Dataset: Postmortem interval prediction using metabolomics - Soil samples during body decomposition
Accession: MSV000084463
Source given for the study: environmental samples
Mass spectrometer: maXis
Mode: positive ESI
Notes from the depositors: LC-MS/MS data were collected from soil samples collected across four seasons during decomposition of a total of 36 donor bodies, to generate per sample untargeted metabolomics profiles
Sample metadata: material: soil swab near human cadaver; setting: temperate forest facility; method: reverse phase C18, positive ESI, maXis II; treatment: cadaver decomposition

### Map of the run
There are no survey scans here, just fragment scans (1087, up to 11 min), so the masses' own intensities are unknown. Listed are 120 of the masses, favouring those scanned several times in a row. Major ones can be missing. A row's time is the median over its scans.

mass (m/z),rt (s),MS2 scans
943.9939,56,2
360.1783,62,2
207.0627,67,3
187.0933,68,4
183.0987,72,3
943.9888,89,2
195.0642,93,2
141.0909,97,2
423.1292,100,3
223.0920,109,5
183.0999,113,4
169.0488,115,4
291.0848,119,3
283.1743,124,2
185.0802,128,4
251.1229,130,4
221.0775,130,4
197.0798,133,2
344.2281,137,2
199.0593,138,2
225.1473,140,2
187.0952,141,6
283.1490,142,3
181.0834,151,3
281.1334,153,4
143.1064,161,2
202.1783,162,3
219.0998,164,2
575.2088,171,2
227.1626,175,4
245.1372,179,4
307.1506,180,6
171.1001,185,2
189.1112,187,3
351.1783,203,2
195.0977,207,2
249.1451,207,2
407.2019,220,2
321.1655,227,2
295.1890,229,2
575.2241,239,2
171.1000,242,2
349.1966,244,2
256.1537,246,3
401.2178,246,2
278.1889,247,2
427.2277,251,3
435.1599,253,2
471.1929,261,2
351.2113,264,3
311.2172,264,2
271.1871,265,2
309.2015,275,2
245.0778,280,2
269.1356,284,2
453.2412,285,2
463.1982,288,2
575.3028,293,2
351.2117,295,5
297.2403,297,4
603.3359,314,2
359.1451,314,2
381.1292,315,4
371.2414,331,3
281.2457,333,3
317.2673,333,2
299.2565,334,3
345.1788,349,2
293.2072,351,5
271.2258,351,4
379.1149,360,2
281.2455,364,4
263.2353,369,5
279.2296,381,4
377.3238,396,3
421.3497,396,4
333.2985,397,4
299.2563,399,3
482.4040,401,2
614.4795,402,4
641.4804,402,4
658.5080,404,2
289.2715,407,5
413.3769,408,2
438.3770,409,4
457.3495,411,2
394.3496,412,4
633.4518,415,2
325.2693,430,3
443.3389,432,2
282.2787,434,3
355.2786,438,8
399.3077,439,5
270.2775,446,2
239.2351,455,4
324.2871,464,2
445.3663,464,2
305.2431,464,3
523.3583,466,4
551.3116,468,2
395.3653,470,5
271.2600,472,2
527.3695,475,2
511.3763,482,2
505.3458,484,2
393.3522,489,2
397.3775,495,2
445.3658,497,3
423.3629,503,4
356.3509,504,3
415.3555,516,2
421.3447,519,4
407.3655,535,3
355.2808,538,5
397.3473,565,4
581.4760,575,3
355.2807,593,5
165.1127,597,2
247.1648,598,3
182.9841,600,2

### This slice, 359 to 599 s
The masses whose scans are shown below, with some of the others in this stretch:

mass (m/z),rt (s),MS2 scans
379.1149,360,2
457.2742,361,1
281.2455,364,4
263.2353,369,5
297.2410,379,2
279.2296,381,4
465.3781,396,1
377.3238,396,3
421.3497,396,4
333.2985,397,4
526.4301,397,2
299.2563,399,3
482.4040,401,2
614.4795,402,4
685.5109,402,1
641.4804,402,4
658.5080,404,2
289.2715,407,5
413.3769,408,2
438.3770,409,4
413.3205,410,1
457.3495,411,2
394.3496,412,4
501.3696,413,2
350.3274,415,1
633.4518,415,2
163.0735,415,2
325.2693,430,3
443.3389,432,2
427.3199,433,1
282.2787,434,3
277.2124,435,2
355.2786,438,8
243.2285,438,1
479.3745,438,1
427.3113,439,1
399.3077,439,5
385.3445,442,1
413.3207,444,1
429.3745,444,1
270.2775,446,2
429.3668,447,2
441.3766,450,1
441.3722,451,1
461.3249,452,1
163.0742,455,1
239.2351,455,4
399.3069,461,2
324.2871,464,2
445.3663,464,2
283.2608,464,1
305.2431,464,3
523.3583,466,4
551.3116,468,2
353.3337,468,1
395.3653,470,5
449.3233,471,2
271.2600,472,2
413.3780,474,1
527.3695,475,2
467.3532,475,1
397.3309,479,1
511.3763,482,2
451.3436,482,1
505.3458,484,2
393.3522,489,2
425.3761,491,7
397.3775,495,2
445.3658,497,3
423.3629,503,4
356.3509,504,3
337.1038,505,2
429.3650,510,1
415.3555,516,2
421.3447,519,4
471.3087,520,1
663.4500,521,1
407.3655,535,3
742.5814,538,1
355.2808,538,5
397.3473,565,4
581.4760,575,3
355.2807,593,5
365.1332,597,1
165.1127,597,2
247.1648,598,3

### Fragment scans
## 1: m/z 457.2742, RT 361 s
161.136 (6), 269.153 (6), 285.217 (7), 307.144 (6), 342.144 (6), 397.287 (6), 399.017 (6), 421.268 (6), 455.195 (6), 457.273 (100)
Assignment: Best ion formula, uncertain: C22H42NaO8+. Another ion of the same compound would help confirm this.

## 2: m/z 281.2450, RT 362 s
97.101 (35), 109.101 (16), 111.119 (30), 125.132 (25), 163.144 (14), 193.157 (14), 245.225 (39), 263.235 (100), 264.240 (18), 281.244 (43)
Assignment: Ion formula C18H33O2+; adduct and structure open. Likely class: Fatty Acyls.
Assigned peaks:
  263.235 = C18H31O+
  245.225 = C18H29+
  193.157 = C13H21O+
  125.132 = C9H17+
  109.101 = C8H13+
  97.101 = C7H13+

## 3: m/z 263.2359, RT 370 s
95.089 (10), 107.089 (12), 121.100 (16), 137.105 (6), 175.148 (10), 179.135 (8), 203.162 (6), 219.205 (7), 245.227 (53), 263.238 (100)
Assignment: Ion formula C18H31O+; adduct and structure open.
Assigned peaks:
  263.238 = C18H31O+ (precursor)
  245.227 = C18H29+
  175.148 = C13H19+
  121.100 = C9H13+

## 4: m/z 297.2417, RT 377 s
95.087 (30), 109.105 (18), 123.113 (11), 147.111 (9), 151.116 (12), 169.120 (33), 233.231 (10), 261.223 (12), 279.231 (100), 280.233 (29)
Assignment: Ion formula C18H33O3+; adduct and structure open.
Assigned peaks:
  279.231 = C18H31O2+
  261.223 = C18H29O+
  95.087 = C7H11+

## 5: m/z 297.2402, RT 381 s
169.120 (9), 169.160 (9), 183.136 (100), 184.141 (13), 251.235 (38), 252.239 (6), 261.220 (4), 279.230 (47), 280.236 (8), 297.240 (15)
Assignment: C18H33O3+; most likely C18H32O3 as [M+H]+. No structure assigned.
Assigned peaks:
  297.240 = C18H33O3+ (precursor)
  279.230 = C18H31O2+
  261.220 = C18H29O+
  251.235 = C17H31O+
  183.136 = C11H19O2+
  169.160 = C11H21O+
  169.120 = C10H17O2+

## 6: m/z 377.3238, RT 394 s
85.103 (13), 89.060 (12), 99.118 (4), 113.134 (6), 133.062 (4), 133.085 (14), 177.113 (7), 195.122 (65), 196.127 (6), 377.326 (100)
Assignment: C21H45O5+; most likely C21H44O5 as [M+H]+. No structure assigned. Likely class: Organooxygen compounds.
Chance of each structure for C21H44O5 [M+H]+:
  2-[2-[2-(2-tridecoxyethoxy)ethoxy]ethoxy]ethanol, CCCCCCCCCCCCCOCCOCCOCCOCCO (0.43)
  2-[2-[2-[2-(11-methyldodecoxy)ethoxy]ethoxy]ethoxy]ethanol, CC(C)CCCCCCCCCCOCCOCCOCCOCCO (0.05)
  something else (0.52)
Assigned peaks:
  377.326 = C21H45O5+ (precursor)
  195.122 = C8H19O5+
  113.134 = C8H17+
  99.118 = C7H15+
  85.103 = C6H13+

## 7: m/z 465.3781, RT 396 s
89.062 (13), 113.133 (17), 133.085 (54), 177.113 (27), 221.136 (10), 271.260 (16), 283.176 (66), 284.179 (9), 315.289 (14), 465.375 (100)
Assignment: C25H53O7+; most likely C25H52O7 as [M+H]+. No structure assigned.
Chance of each structure for C25H52O7 [M+H]+:
  CCCCCCCCCCCCCOCCOCCOCCOCCOCCOCCO (0.34)
  CC(C)CCCCCCCCCCOCCOCCOCCOCCOCCOCCO (0.13)
  something else (0.53)
Assigned peaks:
  465.375 = C25H53O7+ (precursor)
  315.289 = C19H39O3+
  283.176 = C12H27O7+
  271.260 = C17H35O2+
  113.133 = C8H17+

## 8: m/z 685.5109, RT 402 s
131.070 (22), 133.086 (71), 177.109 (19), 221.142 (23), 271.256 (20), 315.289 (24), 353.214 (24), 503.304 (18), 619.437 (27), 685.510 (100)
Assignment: Unknown.

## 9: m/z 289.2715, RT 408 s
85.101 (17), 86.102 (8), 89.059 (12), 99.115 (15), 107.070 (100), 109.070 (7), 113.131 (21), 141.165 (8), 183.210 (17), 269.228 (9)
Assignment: C17H37O3+; most likely C17H36O3 as [M+H]+. No structure assigned. A better scan would help confirm this.
Chance of each structure for C17H36O3 [M+H]+:
  2-(2-tridecoxyethoxy)ethanol, CCCCCCCCCCCCCOCCOCCO (0.10)
  something else (0.90)
Assigned peaks:
  183.210 = C13H27+
  141.165 = C10H21+
  113.131 = C8H17+
  107.070 = C4H11O3+
  85.101 = C6H13+

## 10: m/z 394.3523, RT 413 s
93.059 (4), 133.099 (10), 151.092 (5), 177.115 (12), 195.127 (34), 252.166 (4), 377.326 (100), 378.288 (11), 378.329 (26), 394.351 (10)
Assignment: C21H48NO5+; most likely C21H44O5 as [M+NH4]+. No structure assigned. Likely class: Organooxygen compounds.
Chance of each structure for C21H44O5 [M+NH4]+:
  2-[2-[2-(2-tridecoxyethoxy)ethoxy]ethoxy]ethanol, CCCCCCCCCCCCCOCCOCCOCCOCCO (0.24)
  2-[2-[2-[2-(11-methyldodecoxy)ethoxy]ethoxy]ethoxy]ethanol, CC(C)CCCCCCCCCCOCCOCCOCCOCCO (0.10)
  CCCCCCCCCC(C)CCOCCOCCOCCOCCO (in silico) (0.03)
  something else (0.63)
Assigned peaks:
  394.351 = C21H48NO5+ (precursor)
  377.326 = C21H45O5+

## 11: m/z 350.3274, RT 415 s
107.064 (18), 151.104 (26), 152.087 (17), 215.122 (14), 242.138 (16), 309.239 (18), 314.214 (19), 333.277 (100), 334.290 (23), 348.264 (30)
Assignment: Best ion formula, uncertain: C19H44NO4+. A better scan would help confirm this. Much of the strong signal is not assigned to this ion.

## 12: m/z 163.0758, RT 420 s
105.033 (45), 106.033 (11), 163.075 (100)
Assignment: Ion formula C10H11O2+; adduct and structure open.
Chance of each structure:
  Allyl benzoate, C=CCOC(=O)c1ccccc1 as [M+H]+ (0.21)
  Benzoylacetone, CC(=O)CC(=O)c1ccccc1 as [M+H]+ (0.11)
  3-hydroxypropyl benzoate, O=C(OCCCO)c1ccccc1 as [M+H-H2O]+ (0.06)
  something else (0.62)
Assigned peaks:
  163.075 = C10H11O2+ (precursor)
  105.033 = C7H5O+

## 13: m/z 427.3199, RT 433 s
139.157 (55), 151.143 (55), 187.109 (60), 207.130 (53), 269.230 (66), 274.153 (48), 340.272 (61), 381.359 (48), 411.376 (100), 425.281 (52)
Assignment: Unassigned.

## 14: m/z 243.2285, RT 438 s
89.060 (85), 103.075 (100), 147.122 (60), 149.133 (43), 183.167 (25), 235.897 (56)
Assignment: No confident match or formula.

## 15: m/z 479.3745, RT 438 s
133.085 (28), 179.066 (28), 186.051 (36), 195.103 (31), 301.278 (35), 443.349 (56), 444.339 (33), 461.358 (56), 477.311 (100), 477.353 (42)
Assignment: Losses from the precursor: H2O + NH3 to 444.339.

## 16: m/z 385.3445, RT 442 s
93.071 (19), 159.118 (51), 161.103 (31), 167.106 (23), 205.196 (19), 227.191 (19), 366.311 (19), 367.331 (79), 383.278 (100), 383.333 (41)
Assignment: By mass alone: 93.071 C7H9+.

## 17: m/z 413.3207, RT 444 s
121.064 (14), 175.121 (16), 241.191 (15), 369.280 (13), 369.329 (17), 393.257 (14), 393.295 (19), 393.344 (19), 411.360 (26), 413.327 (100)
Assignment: Losses from the precursor: CO2 to 369.329.

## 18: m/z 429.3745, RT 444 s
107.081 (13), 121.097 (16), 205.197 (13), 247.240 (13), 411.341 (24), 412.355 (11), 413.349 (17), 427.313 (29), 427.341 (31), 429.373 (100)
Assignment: Best ion formula, uncertain: C29H49O2+. A better scan would help confirm this.

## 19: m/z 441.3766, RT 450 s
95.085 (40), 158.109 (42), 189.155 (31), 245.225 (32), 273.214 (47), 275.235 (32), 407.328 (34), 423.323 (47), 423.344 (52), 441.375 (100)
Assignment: Best ion formula, uncertain: C30H49O2+. A better scan would help confirm this.

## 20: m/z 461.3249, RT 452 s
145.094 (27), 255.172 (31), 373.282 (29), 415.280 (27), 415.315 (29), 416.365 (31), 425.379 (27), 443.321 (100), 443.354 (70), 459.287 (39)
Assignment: Losses from the precursor: C2H6O to 415.280.

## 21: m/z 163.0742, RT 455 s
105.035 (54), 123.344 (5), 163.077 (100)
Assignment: Ion formula C10H11O2+; adduct and structure open. A better scan would help confirm this.

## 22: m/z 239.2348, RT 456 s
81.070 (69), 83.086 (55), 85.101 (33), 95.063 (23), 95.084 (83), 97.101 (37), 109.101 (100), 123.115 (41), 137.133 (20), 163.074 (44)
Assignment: Ion formula C16H31O+; adduct and structure open. Likely class: Fatty Acyls.
Assigned peaks:
  137.133 = C10H17+
  123.115 = C9H15+
  109.101 = C8H13+
  97.101 = C7H13+
  95.084 = C7H11+
  85.101 = C6H13+
  83.086 = C6H11+
  81.070 = C6H9+

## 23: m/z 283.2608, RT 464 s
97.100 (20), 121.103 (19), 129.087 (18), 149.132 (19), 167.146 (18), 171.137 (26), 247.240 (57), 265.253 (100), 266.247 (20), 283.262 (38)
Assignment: Ion formula C18H35O2+; adduct and structure open.
Assigned peaks:
  283.262 = C18H35O2+ (precursor)
  265.253 = C18H33O+
  247.240 = C18H31+
  171.137 = C10H19O2+
  149.132 = C11H17+
  121.103 = C9H13+
  97.100 = C7H13+

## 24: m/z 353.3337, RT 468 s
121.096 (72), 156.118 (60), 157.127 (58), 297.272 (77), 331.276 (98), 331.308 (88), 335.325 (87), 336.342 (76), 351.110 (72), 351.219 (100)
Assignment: Losses from the precursor: H2O to 335.325, C4H8 to 297.272.

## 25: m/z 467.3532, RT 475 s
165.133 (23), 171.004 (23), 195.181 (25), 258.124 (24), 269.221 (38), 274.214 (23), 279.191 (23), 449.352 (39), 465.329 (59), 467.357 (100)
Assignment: No confident match or formula.

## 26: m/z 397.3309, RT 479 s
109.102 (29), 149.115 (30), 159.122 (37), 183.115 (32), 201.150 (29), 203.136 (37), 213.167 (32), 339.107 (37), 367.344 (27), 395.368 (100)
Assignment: By mass alone: 109.102 C8H13+.

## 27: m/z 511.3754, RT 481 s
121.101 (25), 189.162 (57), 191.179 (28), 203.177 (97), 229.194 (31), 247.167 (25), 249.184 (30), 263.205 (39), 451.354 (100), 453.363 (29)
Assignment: Ion formula C33H51O4+; adduct and structure open. Likely class: Prenol lipids.
Assigned peaks:
  451.354 = C31H47O2+
  249.184 = C16H25O2+
  247.167 = C16H23O2+
  229.194 = C17H25+
  203.177 = C15H23+
  191.179 = C14H23+
  189.162 = C14H21+
  121.101 = C9H13+

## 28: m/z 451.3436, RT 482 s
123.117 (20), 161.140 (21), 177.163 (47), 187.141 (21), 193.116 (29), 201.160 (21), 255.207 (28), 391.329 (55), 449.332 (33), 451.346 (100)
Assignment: By mass alone: 161.140 C6H17N4O+, 123.117 C9H15+.

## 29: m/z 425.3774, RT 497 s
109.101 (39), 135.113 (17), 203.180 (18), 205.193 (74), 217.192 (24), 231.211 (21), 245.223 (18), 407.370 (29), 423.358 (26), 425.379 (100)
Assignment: Ion formula C30H49O+; adduct and structure open.
Chance of each structure for C30H52O3 [M+H-2H2O]+:
  Protopanaxadiol, CC(C)=CCCC(C)(O)C1CCC2(C)C1C(O)CC1C3(C)CCC(O)C(C)(C)C3CCC12C (0.21)
  something else (0.79)
Assigned peaks:
  425.379 = C30H49O+ (precursor)
  407.370 = C30H47+
  231.211 = C17H27+
  205.193 = C15H25+
  203.180 = C15H23+
  109.101 = C8H13+

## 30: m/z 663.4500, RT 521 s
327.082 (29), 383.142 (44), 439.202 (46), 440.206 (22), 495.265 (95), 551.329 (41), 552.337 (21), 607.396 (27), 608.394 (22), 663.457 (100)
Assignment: Level 3: C42H63O4P | [M+H]+ | Tris(2,4-di-tert-butylphenyl)phosphate or isomer | CC(C)(C)c1ccc(OP(=O)(Oc2ccc(C(C)(C)C)cc2C(C)(C)C)Oc2ccc(C(C)(C)C)cc2C(C)(C)C)c(C(C)(C)C)c1. (Organic phosphoric acids and derivatives).
Assigned peaks:
  663.457 = C42H64O4P+ (precursor)
  607.396 = C38H56O4P+
  551.329 = C34H48O4P+
  495.265 = C30H40O4P+
  439.202 = C26H32O4P+
  383.142 = C22H24O4P+

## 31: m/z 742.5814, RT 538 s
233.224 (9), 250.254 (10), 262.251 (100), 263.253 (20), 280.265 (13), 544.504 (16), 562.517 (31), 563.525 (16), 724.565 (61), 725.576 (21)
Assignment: C42H80NO9+; most likely C42H79NO9 as [M+H]+. No structure assigned. Likely class: Sphingolipids.
Assigned peaks:
  724.565 = C42H78NO8+
  562.517 = C36H68NO3+
  544.504 = C36H66NO2+
  280.265 = C18H34NO+
  262.251 = C18H32N+
  250.254 = C17H32N+
  233.224 = C17H29+

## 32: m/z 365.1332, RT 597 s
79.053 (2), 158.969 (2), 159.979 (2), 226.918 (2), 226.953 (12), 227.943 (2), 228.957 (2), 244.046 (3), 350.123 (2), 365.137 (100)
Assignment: Ion formula C20H22NaO5+; adduct and structure open. Another ion of the same compound would help confirm this.

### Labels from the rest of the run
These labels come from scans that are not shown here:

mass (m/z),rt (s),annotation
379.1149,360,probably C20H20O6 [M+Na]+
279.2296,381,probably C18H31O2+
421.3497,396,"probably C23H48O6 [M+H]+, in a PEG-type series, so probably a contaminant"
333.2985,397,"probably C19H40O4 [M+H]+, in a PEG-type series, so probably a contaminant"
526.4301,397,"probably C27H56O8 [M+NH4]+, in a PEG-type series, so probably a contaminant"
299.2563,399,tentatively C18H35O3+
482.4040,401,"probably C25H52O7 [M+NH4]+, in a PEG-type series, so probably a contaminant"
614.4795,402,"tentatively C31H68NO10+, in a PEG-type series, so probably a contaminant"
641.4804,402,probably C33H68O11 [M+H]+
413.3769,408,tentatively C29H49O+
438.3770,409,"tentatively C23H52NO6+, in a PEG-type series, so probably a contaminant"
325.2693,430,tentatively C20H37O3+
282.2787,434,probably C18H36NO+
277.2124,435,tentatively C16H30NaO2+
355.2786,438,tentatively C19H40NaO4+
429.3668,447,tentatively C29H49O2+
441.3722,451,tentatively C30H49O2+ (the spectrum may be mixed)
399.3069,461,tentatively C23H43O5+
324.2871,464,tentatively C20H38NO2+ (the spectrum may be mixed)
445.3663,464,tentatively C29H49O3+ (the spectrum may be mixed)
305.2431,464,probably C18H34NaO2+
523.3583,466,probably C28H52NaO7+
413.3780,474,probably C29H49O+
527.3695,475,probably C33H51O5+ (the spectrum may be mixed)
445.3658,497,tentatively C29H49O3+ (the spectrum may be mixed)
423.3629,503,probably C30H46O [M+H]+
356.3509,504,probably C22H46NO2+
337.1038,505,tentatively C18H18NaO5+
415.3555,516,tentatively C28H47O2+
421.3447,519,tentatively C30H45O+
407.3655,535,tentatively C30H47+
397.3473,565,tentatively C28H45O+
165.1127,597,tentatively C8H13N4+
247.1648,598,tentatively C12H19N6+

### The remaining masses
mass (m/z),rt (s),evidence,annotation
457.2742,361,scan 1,tentatively C22H42NaO8+
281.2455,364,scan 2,C18H33O2+
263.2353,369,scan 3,C18H31O+
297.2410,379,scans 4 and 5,probably C18H32O3 [M+H]+
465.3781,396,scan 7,"probably C25H52O7 [M+H]+, in a PEG-type series, so probably a contaminant"
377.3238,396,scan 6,"probably C21H44O5 [M+H]+, in a PEG-type series, so probably a contaminant"
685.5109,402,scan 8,unknown
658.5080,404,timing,probably [M+NH4]+ of the molecule that gives 641.4804 (C33H68O11)
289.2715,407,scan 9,"probably C17H36O3 [M+H]+, in a PEG-type series, so probably a contaminant"
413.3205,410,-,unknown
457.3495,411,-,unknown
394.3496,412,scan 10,"probably C21H44O5 [M+NH4]+, in a PEG-type series, so probably a contaminant"
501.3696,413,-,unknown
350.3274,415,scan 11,tentatively C19H44NO4+ (the spectrum may be mixed)
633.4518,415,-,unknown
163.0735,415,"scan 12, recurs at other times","C10H11O2+ (perhaps background, or a peak's tail)"
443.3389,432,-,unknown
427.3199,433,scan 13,unknown
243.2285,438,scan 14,unknown
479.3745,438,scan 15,unknown
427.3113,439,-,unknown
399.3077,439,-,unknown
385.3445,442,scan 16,unknown
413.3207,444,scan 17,unknown
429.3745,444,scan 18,tentatively C29H49O2+
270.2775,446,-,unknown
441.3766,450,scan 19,tentatively C30H49O2+
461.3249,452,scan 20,unknown
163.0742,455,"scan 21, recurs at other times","probably C10H11O2+ (perhaps background, or a peak's tail)"
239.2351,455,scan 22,C16H31O+
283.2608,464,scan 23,C18H35O2+
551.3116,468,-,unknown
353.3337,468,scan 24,unknown
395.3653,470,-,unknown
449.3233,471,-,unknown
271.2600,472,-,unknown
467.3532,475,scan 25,unknown
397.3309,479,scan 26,unknown
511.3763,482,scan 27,C33H51O4+
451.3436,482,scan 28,unknown
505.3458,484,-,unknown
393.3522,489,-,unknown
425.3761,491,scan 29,C30H49O+
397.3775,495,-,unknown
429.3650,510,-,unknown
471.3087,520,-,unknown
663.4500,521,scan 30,"tentatively Tris(2,4-di-tert-butylphenyl)phosphate or an isomer, C42H63O4P [M+H]+, usually a lab contaminant"
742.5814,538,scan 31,probably C42H79NO9 [M+H]+
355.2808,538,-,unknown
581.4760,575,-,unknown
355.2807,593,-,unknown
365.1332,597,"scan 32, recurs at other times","probably C20H22NaO5+ (perhaps background, or a peak's tail)"

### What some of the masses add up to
- At 402 s, 2 masses probably come from one molecule, C33H68O11: 641.4804 [M+H]+ and 658.5080 [M+NH4]+.